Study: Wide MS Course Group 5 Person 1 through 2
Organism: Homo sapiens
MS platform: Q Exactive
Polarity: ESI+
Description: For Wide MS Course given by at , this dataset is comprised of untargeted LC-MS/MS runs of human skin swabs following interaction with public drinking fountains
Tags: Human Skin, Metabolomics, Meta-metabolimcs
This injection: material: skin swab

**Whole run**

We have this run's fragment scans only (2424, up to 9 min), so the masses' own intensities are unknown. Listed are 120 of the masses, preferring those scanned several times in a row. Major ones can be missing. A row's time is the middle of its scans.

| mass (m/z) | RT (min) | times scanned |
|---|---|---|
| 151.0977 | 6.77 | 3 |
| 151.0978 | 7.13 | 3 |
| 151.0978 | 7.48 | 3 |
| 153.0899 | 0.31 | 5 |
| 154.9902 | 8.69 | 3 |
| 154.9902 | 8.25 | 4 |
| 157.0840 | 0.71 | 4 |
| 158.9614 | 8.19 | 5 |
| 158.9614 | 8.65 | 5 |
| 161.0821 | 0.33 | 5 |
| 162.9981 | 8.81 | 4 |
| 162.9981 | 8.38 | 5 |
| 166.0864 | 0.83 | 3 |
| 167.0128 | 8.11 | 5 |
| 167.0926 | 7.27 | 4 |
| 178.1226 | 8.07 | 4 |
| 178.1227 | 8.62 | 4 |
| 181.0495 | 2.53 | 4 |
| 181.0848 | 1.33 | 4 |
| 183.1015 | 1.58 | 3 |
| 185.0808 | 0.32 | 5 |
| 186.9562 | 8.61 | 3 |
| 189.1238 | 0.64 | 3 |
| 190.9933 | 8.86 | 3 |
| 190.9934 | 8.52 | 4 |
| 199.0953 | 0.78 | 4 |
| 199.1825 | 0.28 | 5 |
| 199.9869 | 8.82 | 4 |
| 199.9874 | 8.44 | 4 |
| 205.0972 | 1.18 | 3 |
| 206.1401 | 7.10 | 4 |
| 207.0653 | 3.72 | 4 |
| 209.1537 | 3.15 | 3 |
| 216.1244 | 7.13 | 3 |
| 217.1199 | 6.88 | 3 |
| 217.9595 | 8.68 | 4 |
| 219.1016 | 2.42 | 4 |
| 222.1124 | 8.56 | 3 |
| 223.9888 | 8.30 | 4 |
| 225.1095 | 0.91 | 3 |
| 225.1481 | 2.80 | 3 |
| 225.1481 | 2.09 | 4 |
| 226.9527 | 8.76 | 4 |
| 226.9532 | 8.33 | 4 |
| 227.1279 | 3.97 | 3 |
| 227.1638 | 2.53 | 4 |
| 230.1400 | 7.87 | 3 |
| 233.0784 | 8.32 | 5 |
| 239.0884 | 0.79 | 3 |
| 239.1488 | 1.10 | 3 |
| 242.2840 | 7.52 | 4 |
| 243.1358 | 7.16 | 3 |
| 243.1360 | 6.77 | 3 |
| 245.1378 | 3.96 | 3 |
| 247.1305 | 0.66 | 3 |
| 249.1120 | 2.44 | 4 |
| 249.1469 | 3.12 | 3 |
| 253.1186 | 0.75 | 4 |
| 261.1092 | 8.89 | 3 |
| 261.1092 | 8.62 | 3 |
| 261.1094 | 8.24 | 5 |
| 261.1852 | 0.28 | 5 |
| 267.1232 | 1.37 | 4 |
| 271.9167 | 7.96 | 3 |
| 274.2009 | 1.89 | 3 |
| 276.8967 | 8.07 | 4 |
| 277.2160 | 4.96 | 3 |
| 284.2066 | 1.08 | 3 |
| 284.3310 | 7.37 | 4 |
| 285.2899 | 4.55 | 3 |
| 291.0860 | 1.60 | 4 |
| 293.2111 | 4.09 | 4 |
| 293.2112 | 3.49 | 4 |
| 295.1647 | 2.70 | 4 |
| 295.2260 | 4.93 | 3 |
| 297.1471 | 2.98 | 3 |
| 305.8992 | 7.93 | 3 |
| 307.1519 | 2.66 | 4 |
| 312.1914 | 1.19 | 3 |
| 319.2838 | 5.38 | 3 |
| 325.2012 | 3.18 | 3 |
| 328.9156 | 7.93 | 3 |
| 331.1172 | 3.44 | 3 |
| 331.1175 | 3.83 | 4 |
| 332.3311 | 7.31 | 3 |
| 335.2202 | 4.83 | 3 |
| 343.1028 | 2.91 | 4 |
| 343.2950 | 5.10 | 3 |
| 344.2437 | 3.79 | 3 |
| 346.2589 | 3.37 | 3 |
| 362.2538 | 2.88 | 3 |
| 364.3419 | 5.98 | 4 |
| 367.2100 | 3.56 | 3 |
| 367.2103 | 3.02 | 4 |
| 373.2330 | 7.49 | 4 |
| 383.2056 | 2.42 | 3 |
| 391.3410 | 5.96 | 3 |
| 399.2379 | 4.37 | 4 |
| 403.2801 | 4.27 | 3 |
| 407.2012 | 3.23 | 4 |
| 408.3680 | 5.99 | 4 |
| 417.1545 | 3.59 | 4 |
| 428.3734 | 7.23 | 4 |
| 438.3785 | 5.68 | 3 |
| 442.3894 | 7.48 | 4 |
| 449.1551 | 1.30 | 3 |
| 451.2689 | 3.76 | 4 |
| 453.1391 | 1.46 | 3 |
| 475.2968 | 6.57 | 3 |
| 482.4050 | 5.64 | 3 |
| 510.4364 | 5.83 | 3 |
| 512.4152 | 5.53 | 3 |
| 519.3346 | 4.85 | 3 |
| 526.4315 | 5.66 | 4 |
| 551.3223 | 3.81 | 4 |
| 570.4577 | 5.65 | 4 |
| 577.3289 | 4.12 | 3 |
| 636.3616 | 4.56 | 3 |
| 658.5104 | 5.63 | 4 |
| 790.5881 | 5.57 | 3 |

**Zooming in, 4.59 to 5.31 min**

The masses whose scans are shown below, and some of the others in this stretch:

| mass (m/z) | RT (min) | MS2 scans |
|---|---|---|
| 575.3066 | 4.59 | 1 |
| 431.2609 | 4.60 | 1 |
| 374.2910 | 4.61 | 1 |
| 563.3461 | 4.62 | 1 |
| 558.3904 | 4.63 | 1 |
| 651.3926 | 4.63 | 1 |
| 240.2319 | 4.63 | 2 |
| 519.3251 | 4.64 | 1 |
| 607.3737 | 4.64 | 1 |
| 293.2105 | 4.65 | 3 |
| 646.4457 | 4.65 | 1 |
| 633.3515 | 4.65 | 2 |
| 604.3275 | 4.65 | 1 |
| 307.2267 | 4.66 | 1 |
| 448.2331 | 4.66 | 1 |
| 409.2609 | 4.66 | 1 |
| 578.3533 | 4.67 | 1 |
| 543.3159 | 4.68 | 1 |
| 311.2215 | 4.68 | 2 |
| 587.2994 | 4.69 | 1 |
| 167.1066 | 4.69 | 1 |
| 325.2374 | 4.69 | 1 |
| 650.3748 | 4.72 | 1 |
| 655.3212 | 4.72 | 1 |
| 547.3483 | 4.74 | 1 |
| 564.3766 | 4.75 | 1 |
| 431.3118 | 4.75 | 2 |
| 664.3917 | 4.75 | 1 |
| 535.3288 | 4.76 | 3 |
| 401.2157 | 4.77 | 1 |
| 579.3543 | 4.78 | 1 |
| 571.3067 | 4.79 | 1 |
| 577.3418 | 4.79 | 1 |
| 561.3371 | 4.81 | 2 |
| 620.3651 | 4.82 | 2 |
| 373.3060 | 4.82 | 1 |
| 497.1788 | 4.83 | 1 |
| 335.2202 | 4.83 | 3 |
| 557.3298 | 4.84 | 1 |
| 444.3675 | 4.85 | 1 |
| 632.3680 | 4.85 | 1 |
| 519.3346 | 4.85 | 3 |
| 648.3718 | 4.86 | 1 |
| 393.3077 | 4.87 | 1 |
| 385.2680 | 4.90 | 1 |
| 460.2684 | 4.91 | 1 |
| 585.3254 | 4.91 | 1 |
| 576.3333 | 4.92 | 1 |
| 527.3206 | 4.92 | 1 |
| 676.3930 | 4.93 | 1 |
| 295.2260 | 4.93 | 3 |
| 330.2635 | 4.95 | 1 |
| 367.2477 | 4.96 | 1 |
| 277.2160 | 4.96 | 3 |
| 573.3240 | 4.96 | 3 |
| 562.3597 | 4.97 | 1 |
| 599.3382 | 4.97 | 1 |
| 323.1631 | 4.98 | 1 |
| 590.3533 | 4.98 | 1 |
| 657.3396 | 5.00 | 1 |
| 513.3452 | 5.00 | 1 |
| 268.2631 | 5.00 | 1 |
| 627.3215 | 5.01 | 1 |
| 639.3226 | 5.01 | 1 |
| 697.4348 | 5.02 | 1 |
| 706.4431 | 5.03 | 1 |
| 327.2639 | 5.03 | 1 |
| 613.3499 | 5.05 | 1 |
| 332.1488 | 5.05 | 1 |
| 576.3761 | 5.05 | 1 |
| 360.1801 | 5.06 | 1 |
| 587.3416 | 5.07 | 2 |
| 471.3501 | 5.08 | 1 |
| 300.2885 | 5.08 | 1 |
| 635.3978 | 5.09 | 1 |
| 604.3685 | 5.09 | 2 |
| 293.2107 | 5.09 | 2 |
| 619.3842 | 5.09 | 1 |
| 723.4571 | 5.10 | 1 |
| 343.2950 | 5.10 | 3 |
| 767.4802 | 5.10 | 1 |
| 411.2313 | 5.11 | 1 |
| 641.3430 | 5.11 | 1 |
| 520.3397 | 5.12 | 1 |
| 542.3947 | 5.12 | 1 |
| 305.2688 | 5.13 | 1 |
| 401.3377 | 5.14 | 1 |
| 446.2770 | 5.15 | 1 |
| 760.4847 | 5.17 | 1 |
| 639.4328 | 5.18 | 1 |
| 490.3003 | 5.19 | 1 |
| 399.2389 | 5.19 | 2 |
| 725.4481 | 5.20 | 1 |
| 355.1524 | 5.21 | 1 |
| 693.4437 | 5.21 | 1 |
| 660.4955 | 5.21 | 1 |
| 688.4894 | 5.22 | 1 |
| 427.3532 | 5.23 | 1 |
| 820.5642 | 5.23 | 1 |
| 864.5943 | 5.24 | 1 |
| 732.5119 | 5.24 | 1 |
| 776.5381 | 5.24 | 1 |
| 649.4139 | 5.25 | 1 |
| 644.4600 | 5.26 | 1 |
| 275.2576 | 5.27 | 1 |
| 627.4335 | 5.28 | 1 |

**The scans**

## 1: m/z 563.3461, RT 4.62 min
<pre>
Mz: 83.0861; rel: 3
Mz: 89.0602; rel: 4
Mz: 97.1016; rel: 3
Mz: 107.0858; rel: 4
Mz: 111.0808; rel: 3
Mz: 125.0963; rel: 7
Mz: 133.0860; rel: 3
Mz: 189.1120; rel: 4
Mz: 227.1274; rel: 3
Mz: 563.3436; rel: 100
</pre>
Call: Small ions: 133.0860 C6H13O3+, 125.0963 C8H13O+, 111.0808 C7H11O+, 107.0858 C8H11+, 97.1016 C7H13+, 89.0602 C4H9O2+, 83.0861 C6H11+. Possible markers: 133.0860 (polyethylene glycol unit), 89.0602 (polyethylene glycol unit).

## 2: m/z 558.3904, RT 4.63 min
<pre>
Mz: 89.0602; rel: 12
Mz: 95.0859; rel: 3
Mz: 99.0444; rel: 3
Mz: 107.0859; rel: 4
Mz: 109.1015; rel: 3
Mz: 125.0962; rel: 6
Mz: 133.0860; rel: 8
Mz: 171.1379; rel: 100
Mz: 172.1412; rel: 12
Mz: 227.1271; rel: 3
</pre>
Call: Tentative formulas, best first: C30H57NO6P+, score 0.31; C32H52N3O5+, score 0.09. Small ions: 133.0860 C6H13O3+, 125.0962 C8H13O+, 89.0602 C4H9O2+.

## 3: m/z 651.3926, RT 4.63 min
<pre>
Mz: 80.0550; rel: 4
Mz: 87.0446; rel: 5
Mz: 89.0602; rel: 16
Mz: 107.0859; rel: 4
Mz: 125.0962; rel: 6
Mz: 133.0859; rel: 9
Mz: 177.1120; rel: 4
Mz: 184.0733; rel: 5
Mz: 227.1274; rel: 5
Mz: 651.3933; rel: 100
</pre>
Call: Tentative formulas, best first: C36H59O8S+, score 0.14. Small ions: 133.0859 C6H13O3+, 125.0962 C8H13O+, 107.0859 C8H11+, 89.0602 C4H9O2+, 87.0446 C4H7O2+. Possible markers: 133.0859 (polyethylene glycol unit), 89.0602 (polyethylene glycol unit).

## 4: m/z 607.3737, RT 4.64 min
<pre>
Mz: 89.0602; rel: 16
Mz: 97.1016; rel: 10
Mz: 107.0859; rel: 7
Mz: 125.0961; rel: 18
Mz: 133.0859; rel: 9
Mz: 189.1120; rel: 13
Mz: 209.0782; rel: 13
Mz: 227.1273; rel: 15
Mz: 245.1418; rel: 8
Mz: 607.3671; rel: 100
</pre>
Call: Small ions: 133.0859 C6H13O3+, 125.0961 C8H13O+, 107.0859 C8H11+, 97.1016 C7H13+, 89.0602 C4H9O2+. Possible markers: 133.0859 (polyethylene glycol unit), 89.0602 (polyethylene glycol unit).

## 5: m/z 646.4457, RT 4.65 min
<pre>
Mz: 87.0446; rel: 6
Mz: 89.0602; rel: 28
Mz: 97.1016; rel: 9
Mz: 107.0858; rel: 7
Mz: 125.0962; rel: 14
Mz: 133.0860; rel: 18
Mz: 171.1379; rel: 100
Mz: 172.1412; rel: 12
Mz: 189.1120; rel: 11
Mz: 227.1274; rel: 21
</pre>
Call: Tentative formulas, best first: C34H65NO8P+, score 0.19. Small ions: 133.0860 C6H13O3+, 125.0962 C8H13O+, 107.0858 C8H11+, 97.1016 C7H13+, 89.0602 C4H9O2+, 87.0446 C4H7O2+. Possible markers: 133.0860 (polyethylene glycol unit), 89.0602 (polyethylene glycol unit).

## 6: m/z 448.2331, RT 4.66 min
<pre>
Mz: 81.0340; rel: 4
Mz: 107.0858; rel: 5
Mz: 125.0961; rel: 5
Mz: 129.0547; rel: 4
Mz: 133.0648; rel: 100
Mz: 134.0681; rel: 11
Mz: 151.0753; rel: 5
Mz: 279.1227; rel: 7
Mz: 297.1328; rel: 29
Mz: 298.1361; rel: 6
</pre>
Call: C24H34NO7+; most likely C24H30O7 as [M+NH4]+. No structure assigned. Confidence 0.87.
Assigned peaks: 81.0340 C5H5O+; 107.0858 C8H11+; 125.0961 C8H13O+; 133.0648 C9H9O+; 151.0753 C9H11O2+; 279.1227 C15H19O5+; 297.1328 C15H21O6+

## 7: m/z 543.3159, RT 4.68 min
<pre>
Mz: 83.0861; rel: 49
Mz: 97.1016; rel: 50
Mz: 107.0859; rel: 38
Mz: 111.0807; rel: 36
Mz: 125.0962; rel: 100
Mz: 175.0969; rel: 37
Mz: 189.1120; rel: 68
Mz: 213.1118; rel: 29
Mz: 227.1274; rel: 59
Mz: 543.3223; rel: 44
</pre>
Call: Tentative composition C28H47O10+. Confidence 0.88.
Assigned peaks: 83.0861 C6H11+; 97.1016 C7H13+; 107.0859 C8H11+; 111.0807 C7H11O+; 125.0962 C8H13O+; 175.0969 C8H15O4+; 189.1120 C9H17O4+; 213.1118 C11H17O4+; 227.1274 C12H19O4+; 543.3223 precursor

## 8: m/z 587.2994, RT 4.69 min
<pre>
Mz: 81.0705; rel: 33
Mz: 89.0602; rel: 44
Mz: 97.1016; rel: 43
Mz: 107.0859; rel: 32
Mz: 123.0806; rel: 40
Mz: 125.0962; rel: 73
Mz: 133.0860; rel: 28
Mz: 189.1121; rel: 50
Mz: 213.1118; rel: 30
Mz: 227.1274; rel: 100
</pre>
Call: Small ions: 133.0860 C6H13O3+, 125.0962 C8H13O+, 107.0859 C8H11+, 97.1016 C7H13+, 89.0602 C4H9O2+, 81.0705 C6H9+. Possible markers: 133.0860 (polyethylene glycol unit), 89.0602 (polyethylene glycol unit).

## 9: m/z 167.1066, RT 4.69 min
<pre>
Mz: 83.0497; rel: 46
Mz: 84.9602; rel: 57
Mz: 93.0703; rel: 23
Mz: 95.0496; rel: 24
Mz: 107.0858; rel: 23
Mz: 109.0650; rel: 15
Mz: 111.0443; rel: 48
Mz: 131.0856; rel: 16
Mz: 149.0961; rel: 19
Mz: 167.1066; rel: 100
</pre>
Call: C10H15O2+; most likely C10H14O2 as [M+H]+. No structure assigned. Confidence 0.86.
Assigned peaks: 83.0497 C5H7O+; 93.0703 C7H9+; 95.0496 C6H7O+; 107.0858 C8H11+; 109.0650 C7H9O+; 111.0443 C6H7O2+; 131.0856 C10H11+; 149.0961 C10H13O+; 167.1066 precursor

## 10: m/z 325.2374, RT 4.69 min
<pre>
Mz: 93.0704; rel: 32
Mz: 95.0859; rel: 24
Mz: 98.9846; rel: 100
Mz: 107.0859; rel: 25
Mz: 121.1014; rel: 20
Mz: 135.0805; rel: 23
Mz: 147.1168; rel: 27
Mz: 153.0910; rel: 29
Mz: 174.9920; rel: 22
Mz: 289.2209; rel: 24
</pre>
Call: C19H33O4+; most likely C19H32O4 as [M+H]+. No structure assigned. Confidence 0.86.
Assigned peaks: 93.0704 C7H9+; 95.0859 C7H11+; 107.0859 C8H11+; 121.1014 C9H13+; 135.0805 C9H11O+; 147.1168 C11H15+; 153.0910 C9H13O2+

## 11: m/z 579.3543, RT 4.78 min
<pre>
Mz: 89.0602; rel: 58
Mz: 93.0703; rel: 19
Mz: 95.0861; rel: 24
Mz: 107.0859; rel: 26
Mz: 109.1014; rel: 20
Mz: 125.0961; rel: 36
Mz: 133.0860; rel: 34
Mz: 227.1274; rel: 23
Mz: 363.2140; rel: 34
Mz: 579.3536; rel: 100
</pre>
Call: Small ions: 133.0860 C6H13O3+, 125.0961 C8H13O+, 109.1014 C8H13+, 107.0859 C8H11+, 95.0861 C7H11+, 93.0703 C7H9+, 89.0602 C4H9O2+. Possible markers: 133.0860 (polyethylene glycol unit), 89.0602 (polyethylene glycol unit).

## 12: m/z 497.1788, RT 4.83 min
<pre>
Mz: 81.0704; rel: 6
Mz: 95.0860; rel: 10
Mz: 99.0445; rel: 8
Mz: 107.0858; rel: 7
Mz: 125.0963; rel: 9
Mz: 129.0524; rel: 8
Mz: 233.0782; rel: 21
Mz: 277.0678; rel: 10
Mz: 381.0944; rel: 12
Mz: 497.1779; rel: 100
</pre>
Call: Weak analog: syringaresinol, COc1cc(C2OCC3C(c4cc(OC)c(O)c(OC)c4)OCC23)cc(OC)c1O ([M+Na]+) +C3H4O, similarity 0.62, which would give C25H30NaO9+. Tentative formulas, best first: C25H30NaO9+, score 0.22. Small ions: 125.0963 C8H13O+, 107.0858 C8H11+, 99.0445 C5H7O2+, 95.0860 C7H11+, 81.0704 C6H9+.

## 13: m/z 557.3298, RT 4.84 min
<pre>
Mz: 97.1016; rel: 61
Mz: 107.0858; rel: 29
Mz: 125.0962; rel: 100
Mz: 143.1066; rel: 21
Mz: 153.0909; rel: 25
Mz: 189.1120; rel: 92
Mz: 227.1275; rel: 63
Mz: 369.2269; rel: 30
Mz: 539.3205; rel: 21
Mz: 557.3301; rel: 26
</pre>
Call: Tentative composition C29H49O10+. This ion alone may not settle the call. Confidence 0.72.
Assigned peaks: 97.1016 C7H13+; 107.0858 C8H11+; 125.0962 C8H13O+; 143.1066 C8H15O2+; 153.0909 C9H13O2+; 189.1120 C9H17O4+; 227.1275 C12H19O4+; 369.2269 C20H33O6+; 539.3205 C29H47O9+; 557.3301 precursor

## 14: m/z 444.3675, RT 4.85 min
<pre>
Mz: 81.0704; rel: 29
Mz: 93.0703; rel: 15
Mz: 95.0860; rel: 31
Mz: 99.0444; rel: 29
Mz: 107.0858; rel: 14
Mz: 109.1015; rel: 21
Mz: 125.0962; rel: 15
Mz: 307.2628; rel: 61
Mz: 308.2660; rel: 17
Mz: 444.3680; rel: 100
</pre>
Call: Tentative formulas, best first: C25H50NO5+, score 0.48. Small ions: 125.0962 C8H13O+, 109.1015 C8H13+, 107.0858 C8H11+, 99.0444 C5H7O2+, 95.0860 C7H11+, 93.0703 C7H9+, 81.0704 C6H9+.

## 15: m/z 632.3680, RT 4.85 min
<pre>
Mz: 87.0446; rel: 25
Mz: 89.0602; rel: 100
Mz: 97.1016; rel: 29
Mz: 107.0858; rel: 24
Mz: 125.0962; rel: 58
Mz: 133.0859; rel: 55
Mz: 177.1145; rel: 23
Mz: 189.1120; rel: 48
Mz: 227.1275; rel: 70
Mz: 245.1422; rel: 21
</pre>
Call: Small ions: 133.0859 C6H13O3+, 125.0962 C8H13O+, 107.0858 C8H11+, 97.1016 C7H13+, 89.0602 C4H9O2+, 87.0446 C4H7O2+. Possible markers: 133.0859 (polyethylene glycol unit), 89.0602 (polyethylene glycol unit).

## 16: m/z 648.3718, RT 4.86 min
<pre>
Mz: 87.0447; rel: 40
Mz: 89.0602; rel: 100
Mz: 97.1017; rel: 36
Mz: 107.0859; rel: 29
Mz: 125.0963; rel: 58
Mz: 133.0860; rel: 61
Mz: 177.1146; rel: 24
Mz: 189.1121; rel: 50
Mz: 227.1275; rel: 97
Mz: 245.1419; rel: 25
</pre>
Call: Tentative formulas, best first: C28H59NO13P+, score 0.08. Small ions: 133.0860 C6H13O3+, 125.0963 C8H13O+, 107.0859 C8H11+, 97.1017 C7H13+, 89.0602 C4H9O2+, 87.0447 C4H7O2+. Possible markers: 133.0860 (polyethylene glycol unit), 89.0602 (polyethylene glycol unit).

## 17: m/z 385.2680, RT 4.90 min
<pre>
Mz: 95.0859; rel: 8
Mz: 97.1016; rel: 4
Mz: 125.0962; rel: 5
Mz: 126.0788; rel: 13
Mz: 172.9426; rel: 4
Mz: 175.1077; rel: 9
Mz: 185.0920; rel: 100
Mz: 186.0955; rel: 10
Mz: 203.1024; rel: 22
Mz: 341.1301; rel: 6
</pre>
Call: Tentative formulas, best first: C20H37N2O5+, score 0.11. Small ions: 95.0859 C7H11+.

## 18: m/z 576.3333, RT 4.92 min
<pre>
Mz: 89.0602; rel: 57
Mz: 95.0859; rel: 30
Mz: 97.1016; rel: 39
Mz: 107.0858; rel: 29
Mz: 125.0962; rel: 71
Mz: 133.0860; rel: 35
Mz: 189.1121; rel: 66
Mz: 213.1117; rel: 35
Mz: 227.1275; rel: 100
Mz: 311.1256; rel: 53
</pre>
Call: Small ions: 133.0860 C6H13O3+, 125.0962 C8H13O+, 107.0858 C8H11+, 97.1016 C7H13+, 95.0859 C7H11+, 89.0602 C4H9O2+. Possible markers: 133.0860 (polyethylene glycol unit), 89.0602 (polyethylene glycol unit).

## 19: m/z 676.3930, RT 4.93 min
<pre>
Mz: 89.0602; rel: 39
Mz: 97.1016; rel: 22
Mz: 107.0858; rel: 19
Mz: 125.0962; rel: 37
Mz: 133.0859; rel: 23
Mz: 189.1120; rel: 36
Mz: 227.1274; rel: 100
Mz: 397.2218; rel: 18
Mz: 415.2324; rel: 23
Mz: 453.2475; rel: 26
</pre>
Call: Small ions: 133.0859 C6H13O3+, 125.0962 C8H13O+, 107.0858 C8H11+, 97.1016 C7H13+, 89.0602 C4H9O2+. Possible markers: 133.0859 (polyethylene glycol unit), 89.0602 (polyethylene glycol unit).

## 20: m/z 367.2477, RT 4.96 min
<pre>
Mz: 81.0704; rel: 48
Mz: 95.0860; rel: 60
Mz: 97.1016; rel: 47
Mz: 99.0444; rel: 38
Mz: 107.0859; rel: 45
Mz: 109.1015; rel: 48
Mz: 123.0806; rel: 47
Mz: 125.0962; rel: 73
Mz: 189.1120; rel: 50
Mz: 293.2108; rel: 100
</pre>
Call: Tentative composition C21H35O5+. Confidence 0.85.
Assigned peaks: 81.0704 C6H9+; 95.0860 C7H11+; 97.1016 C7H13+; 99.0444 C5H7O2+; 107.0859 C8H11+; 109.1015 C8H13+; 125.0962 C8H13O+; 189.1120 C9H17O4+; 293.2108 C18H29O3+

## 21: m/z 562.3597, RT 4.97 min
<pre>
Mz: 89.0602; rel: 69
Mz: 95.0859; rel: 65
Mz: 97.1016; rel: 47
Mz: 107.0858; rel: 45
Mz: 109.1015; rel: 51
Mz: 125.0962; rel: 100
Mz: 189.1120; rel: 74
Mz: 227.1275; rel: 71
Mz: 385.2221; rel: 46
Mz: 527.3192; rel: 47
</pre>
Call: Tentative composition C28H52NO10+.
Assigned peaks: 89.0602 C4H9O2+; 95.0859 C7H11+; 97.1016 C7H13+; 107.0858 C8H11+; 109.1015 C8H13+; 125.0962 C8H13O+; 189.1120 C9H17O4+; 227.1275 C12H19O4+; 385.2221 C20H33O7+

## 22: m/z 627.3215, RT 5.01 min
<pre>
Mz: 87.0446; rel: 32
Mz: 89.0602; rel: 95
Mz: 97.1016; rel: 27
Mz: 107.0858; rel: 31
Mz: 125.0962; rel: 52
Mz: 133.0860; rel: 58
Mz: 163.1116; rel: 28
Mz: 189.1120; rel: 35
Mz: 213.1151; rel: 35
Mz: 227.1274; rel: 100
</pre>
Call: Small ions: 133.0860 C6H13O3+, 125.0962 C8H13O+, 107.0858 C8H11+, 97.1016 C7H13+, 89.0602 C4H9O2+, 87.0446 C4H7O2+. Possible markers: 133.0860 (polyethylene glycol unit), 89.0602 (polyethylene glycol unit).

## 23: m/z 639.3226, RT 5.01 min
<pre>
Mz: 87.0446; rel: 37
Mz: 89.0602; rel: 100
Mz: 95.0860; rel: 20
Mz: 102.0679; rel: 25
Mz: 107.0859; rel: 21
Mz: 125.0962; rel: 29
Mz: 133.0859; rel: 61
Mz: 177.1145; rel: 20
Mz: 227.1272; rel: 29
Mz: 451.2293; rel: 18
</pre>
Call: Small ions: 133.0859 C6H13O3+, 125.0962 C8H13O+, 107.0859 C8H11+, 95.0860 C7H11+, 89.0602 C4H9O2+, 87.0446 C4H7O2+. Possible markers: 133.0859 (polyethylene glycol unit), 89.0602 (polyethylene glycol unit).

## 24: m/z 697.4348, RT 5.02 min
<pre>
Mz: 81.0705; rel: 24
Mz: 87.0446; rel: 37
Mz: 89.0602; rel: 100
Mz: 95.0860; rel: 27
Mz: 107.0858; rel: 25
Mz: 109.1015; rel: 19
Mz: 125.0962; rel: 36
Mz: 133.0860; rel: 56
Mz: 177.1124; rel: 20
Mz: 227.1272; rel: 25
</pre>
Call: Tentative formulas, best first: C34H65O14+, score 0.20. Small ions: 133.0860 C6H13O3+, 125.0962 C8H13O+, 109.1015 C8H13+, 107.0858 C8H11+, 95.0860 C7H11+, 89.0602 C4H9O2+, 87.0446 C4H7O2+, 81.0705 C6H9+. Possible markers: 133.0860 (polyethylene glycol unit), 89.0602 (polyethylene glycol unit).

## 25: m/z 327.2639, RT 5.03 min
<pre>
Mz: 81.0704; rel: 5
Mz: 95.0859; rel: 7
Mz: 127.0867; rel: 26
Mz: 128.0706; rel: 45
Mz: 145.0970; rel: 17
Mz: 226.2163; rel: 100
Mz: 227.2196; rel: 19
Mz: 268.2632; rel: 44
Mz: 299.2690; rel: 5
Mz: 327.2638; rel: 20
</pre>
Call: C18H35N2O3+; most likely C18H34N2O3 as [M+H]+. No structure assigned. Confidence 0.83.
Assigned peaks: 81.0704 C6H9+; 95.0859 C7H11+; 127.0867 C6H11N2O+; 128.0706 C6H10NO2+; 145.0970 C6H13N2O2+; 226.2163 C14H28NO+; 268.2632 C17H34NO+; 299.2690 C17H35N2O2+; 327.2638 precursor

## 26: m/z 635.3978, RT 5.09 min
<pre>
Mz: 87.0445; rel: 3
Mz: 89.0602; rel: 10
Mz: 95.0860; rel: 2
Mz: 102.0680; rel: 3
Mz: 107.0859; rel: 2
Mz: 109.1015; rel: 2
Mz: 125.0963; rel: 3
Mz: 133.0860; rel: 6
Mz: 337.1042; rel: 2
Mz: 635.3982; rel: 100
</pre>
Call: Small ions: 133.0860 C6H13O3+, 125.0963 C8H13O+, 109.1015 C8H13+, 107.0859 C8H11+, 95.0860 C7H11+, 89.0602 C4H9O2+, 87.0445 C4H7O2+. Possible markers: 133.0860 (polyethylene glycol unit), 89.0602 (polyethylene glycol unit).

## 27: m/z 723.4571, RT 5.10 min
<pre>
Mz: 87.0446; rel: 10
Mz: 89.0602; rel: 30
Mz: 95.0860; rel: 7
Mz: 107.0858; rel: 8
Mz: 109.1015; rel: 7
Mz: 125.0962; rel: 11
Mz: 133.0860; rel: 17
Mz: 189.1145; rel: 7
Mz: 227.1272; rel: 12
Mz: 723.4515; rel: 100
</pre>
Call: Small ions: 133.0860 C6H13O3+, 125.0962 C8H13O+, 109.1015 C8H13+, 107.0858 C8H11+, 95.0860 C7H11+, 89.0602 C4H9O2+, 87.0446 C4H7O2+. Possible markers: 133.0860 (polyethylene glycol unit), 89.0602 (polyethylene glycol unit).

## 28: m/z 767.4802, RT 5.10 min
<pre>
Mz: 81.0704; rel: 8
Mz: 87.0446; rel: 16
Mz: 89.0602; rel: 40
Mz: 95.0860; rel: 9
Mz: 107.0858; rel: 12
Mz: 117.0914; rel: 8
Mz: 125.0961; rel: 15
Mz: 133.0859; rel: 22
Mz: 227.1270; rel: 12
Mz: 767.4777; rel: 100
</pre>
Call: Small ions: 133.0859 C6H13O3+, 125.0961 C8H13O+, 117.0914 C6H13O2+, 107.0858 C8H11+, 95.0860 C7H11+, 89.0602 C4H9O2+, 87.0446 C4H7O2+, 81.0704 C6H9+. Possible markers: 133.0859 (polyethylene glycol unit), 89.0602 (polyethylene glycol unit).

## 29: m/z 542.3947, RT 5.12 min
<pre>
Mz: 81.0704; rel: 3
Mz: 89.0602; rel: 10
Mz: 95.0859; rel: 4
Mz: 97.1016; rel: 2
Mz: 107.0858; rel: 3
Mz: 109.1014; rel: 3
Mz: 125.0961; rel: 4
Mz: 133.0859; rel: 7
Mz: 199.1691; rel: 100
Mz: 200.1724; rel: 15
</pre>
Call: Small ions: 133.0859 C6H13O3+, 89.0602 C4H9O2+.

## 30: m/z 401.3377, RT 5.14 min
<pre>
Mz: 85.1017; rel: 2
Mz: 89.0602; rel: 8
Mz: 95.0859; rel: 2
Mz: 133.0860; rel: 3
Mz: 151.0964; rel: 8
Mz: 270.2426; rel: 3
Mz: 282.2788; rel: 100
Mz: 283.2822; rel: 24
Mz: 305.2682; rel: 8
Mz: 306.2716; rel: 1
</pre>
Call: Tentatively CCCCCCCCCCCCCCCC(=O)NCCN(CCO)CC(=O)O or a related isomer (C22H44N2O4, [M+H]+). Confidence 0.61. Likely class: Carboxylic acids and derivatives.
Assigned peaks: 151.0964 C6H15O4+; 282.2788 C18H36NO+; 305.2682 C17H37O4+

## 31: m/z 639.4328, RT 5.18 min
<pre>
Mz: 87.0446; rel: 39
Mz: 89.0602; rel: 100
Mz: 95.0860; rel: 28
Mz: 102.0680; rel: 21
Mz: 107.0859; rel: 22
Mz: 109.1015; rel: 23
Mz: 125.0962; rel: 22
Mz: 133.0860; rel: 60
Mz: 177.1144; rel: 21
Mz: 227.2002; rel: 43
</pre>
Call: Tentative formulas, best first: C33H59N4O8+, score 0.28; C31H64N2O9P+, score 0.27. Small ions: 133.0860 C6H13O3+, 125.0962 C8H13O+, 109.1015 C8H13+, 107.0859 C8H11+, 95.0860 C7H11+, 89.0602 C4H9O2+, 87.0446 C4H7O2+. Possible markers: 133.0860 (polyethylene glycol unit), 89.0602 (polyethylene glycol unit).

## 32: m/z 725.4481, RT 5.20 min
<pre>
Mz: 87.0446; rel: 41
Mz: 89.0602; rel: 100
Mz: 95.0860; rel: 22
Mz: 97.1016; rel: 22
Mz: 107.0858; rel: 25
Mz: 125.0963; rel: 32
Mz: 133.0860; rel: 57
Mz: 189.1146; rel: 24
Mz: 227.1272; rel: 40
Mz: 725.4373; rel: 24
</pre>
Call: C34H70KO13+; most likely C34H70O13 as [M+K]+. No structure assigned. Confidence 0.85. Likely class: Organooxygen compounds. This ion alone may not settle the call.
Assigned peaks: 87.0446 C4H7O2+; 89.0602 C4H9O2+; 95.0860 C7H11+; 97.1016 C7H13+; 107.0858 C8H11+; 125.0963 C8H13O+; 133.0860 C6H13O3+; 227.1272 C12H19O4+; 725.4373 precursor

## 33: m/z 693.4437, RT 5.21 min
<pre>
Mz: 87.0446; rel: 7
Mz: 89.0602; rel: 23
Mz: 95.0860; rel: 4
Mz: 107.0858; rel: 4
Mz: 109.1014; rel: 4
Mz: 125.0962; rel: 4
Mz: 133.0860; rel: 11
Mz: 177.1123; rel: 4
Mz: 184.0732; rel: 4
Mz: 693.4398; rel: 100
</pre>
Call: Tentative formulas, best first: C35H65O13+, score 0.08. Small ions: 133.0860 C6H13O3+, 125.0962 C8H13O+, 109.1014 C8H13+, 107.0858 C8H11+, 95.0860 C7H11+, 89.0602 C4H9O2+, 87.0446 C4H7O2+. Possible markers: 133.0860 (polyethylene glycol unit), 89.0602 (polyethylene glycol unit).

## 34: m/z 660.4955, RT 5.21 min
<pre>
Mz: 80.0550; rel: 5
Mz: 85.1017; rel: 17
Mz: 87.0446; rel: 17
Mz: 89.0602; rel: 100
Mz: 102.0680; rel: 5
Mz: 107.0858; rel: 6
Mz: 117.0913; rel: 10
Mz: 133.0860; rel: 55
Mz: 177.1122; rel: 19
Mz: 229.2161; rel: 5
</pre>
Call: Small ions: 133.0860 C6H13O3+, 117.0913 C6H13O2+, 107.0858 C8H11+, 89.0602 C4H9O2+, 87.0446 C4H7O2+, 85.1017 C6H13+. Possible markers: 133.0860 (polyethylene glycol unit), 89.0602 (polyethylene glycol unit).

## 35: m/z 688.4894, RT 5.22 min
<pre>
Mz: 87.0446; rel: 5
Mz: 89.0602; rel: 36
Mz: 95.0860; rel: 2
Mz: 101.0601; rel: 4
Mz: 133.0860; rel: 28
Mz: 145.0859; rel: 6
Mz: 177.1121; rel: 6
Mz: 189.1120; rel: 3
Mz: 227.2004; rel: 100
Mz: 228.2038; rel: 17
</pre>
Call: Tentative formulas, best first: C37H71NO8P+, score 0.45. Small ions: 145.0859 C7H13O3+, 133.0860 C6H13O3+, 89.0602 C4H9O2+, 87.0446 C4H7O2+. Possible markers: 133.0860 (polyethylene glycol unit), 89.0602 (polyethylene glycol unit).

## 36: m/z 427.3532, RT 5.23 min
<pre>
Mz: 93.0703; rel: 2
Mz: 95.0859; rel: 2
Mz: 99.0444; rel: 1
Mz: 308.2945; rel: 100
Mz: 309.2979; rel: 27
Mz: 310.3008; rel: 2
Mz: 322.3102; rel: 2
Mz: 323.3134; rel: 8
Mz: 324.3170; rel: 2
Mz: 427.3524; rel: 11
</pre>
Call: Tentatively CCCCCCCCC=CCCCCCCCC(=O)NCCN(CCO)CC(=O)O or a related isomer (C24H46N2O4, [M+H]+). Confidence 0.68.
Assigned peaks: 308.2945 C20H38NO+; 427.3524 precursor

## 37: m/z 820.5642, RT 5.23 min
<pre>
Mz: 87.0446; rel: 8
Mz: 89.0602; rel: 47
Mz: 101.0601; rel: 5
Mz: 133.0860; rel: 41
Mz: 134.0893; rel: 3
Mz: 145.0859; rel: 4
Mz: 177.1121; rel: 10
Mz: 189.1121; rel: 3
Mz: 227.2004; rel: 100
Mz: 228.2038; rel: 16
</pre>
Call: Small ions: 133.0860 C6H13O3+, 89.0602 C4H9O2+, 87.0446 C4H7O2+. Possible markers: 133.0860 (polyethylene glycol unit), 89.0602 (polyethylene glycol unit).

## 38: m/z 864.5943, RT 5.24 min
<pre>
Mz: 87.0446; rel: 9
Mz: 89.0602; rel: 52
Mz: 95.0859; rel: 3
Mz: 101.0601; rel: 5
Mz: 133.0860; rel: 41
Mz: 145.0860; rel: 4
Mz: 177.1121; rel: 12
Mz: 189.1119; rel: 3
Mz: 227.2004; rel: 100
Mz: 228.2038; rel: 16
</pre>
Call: Small ions: 133.0860 C6H13O3+, 101.0601 C5H9O2+, 89.0602 C4H9O2+, 87.0446 C4H7O2+. Possible markers: 133.0860 (polyethylene glycol unit), 89.0602 (polyethylene glycol unit).

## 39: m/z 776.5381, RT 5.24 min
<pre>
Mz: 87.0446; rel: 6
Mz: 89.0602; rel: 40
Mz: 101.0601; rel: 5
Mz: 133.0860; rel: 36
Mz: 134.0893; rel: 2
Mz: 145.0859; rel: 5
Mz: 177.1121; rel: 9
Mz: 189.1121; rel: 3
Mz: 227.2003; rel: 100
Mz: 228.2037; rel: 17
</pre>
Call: Tentative composition C37H78NO15+. Confidence 0.66.
Assigned peaks: 87.0446 C4H7O2+; 89.0602 C4H9O2+; 101.0601 C5H9O2+; 133.0860 C6H13O3+; 145.0859 C7H13O3+; 177.1121 C8H17O4+; 227.2003 C14H27O2+
Possible structures for C37H74O15 [M+NH4]+ (probability): CCCCCCCCCCCC(=O)OCCOCCOCCOCCOCC(O)COCCOCCOCCOCCOCCOCCOCCO (in silico), p=0.05; CCCCCCCCCCCC(=O)OCCOCCOCCOCCOCCOCCOCCOCC(O)COCCOCCOCCOCCO (in silico), p=0.03; CCCCCCCCCCCC(=O)OCCOCCOCCOCCOCCOCCOCCOCCOCCOCCOCCOCC(O)CO (in silico), p=0.03; none of these, p=0.89

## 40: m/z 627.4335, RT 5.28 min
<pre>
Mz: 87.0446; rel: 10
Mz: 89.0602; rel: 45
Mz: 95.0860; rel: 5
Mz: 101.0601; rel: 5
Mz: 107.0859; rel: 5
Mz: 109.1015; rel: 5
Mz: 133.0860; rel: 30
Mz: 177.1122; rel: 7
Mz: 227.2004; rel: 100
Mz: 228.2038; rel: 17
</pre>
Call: Tentative formulas, best first: C31H63O12+, score 0.16. Small ions: 133.0860 C6H13O3+, 95.0860 C7H11+, 89.0602 C4H9O2+, 87.0446 C4H7O2+. Possible markers: 133.0860 (polyethylene glycol unit), 89.0602 (polyethylene glycol unit).

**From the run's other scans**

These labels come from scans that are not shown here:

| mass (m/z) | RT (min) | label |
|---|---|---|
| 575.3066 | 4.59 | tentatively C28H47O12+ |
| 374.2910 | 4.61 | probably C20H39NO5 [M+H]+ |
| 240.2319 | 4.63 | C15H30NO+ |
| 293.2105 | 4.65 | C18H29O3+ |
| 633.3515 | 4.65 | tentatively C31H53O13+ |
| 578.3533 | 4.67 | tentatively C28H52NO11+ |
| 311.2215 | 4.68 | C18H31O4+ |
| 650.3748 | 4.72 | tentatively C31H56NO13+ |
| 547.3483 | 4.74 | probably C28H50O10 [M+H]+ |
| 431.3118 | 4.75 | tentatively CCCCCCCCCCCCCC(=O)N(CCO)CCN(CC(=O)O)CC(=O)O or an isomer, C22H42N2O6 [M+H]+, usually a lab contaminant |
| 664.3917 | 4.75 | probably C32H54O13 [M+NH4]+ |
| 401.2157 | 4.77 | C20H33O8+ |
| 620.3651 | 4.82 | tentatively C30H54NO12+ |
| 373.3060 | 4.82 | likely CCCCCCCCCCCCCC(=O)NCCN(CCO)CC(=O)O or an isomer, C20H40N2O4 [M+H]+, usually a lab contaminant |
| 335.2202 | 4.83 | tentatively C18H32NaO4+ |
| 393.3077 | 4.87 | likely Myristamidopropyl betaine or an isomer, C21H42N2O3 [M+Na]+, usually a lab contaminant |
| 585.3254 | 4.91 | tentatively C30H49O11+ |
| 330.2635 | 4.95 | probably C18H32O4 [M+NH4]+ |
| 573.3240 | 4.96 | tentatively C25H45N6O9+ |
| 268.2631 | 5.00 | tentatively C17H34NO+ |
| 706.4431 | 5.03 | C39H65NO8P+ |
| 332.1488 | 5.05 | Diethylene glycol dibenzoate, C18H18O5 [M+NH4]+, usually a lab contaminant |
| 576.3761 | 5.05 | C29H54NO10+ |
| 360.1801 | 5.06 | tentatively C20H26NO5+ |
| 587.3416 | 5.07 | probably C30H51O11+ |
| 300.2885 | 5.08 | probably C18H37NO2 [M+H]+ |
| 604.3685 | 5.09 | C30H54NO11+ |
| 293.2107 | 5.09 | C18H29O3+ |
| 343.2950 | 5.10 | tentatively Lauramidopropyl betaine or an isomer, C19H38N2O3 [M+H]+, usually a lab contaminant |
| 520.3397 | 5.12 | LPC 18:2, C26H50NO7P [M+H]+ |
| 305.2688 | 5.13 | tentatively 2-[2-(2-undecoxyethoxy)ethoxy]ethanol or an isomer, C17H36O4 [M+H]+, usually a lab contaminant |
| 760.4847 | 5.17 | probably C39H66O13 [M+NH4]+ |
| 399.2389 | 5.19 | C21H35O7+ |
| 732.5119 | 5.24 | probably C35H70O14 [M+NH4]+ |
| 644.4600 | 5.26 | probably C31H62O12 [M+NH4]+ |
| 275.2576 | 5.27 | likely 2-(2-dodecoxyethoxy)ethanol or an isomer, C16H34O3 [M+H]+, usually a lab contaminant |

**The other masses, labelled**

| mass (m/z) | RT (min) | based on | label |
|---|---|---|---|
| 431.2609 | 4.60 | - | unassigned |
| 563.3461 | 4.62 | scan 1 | unassigned |
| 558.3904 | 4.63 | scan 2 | unassigned |
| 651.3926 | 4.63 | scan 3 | unassigned |
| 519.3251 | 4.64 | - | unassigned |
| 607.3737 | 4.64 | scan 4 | unassigned |
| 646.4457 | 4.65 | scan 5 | unassigned |
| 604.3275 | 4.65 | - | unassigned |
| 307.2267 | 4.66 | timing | probably [M+H-H2O]+ of the molecule that gives 325.2374 (C19H32O4) |
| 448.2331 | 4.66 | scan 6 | probably C24H30O7 [M+NH4]+ |
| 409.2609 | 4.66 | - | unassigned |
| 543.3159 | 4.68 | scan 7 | tentatively C28H47O10+ |
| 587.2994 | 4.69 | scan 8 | unassigned |
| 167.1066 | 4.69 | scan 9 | probably C10H14O2 [M+H]+ |
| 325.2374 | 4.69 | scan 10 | probably C19H32O4 [M+H]+ |
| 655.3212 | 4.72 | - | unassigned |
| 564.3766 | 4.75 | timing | probably [M+NH4]+ of the molecule that gives 547.3483 (C28H50O10) |
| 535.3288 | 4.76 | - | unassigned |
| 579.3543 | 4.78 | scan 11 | unassigned |
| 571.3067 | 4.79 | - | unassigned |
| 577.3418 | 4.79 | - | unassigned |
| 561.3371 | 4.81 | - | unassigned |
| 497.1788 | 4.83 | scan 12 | unassigned |
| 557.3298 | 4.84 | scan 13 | tentatively C29H49O10+ |
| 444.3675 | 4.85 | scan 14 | unassigned |
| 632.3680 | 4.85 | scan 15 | unassigned |
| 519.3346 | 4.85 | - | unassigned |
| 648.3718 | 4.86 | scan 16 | unassigned |
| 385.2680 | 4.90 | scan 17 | unassigned |
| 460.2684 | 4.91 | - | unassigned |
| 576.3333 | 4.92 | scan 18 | unassigned |
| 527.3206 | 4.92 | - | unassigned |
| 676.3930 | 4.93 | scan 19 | unassigned |
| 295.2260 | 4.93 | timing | probably [M+H-H2O]+ of the molecule that gives 330.2635 (C18H32O4) |
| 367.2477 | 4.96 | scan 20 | tentatively C21H35O5+ |
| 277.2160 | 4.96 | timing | probably [M+H-2H2O]+ of the molecule that gives 330.2635 (C18H32O4) |
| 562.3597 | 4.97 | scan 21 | tentatively C28H52NO10+ |
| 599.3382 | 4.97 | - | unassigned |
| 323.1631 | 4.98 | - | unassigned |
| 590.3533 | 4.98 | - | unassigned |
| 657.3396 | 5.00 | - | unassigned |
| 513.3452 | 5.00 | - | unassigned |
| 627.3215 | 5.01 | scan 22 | unassigned |
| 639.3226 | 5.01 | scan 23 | unassigned |
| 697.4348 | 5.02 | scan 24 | unassigned |
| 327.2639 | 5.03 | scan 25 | probably C18H34N2O3 [M+H]+ |
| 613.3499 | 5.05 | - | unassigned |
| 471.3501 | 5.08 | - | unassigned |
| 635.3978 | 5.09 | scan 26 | unassigned |
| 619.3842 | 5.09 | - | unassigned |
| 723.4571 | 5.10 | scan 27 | unassigned |
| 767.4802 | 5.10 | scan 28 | unassigned |
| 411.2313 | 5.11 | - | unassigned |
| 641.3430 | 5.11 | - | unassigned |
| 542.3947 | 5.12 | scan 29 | unassigned |
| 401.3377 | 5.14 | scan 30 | tentatively CCCCCCCCCCCCCCCC(=O)NCCN(CCO)CC(=O)O or an isomer, C22H44N2O4 [M+H]+, usually a lab contaminant |
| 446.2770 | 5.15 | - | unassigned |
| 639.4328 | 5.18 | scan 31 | unassigned |
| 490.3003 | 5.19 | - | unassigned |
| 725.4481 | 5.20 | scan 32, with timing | probably C34H70O13 [M+K]+, though it may just be [M+H-H2O]+ of the molecule that gives 760.4847 (C39H66O13) |
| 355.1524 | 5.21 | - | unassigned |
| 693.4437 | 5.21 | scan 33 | unassigned |
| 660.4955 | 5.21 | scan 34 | unassigned |
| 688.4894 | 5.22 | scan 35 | unassigned |
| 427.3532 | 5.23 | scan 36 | tentatively CCCCCCCCC=CCCCCCCCC(=O)NCCN(CCO)CC(=O)O or an isomer, C24H46N2O4 [M+H]+, usually a lab contaminant |
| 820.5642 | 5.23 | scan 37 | unassigned |
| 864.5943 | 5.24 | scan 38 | unassigned |
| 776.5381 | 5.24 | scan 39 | tentatively C37H78NO15+ |
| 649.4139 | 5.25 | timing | probably [M+Na]+ of the molecule that gives 644.4600 (C31H62O12) |
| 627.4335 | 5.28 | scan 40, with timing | probably [M+H]+ of the molecule that gives 644.4600 (C31H62O12) |

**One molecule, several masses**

- At 4.69 min, 2 masses probably come from one molecule, C19H32O4: 325.2374 [M+H]+ and 307.2267 [M+H-H2O]+.
- At 4.74 min, 2 masses probably come from one molecule, C28H50O10: 547.3483 [M+H]+ and 564.3766 [M+NH4]+.
- At 4.95 min, 3 masses probably come from one molecule, C18H32O4: 330.2635 [M+NH4]+, 295.2260 [M+H-H2O]+ and 277.2160 [M+H-2H2O]+.
- At 5.26 min, 3 masses probably come from one molecule, C31H62O12: 644.4600 [M+NH4]+, 627.4335 [M+H]+ and 649.4139 [M+Na]+.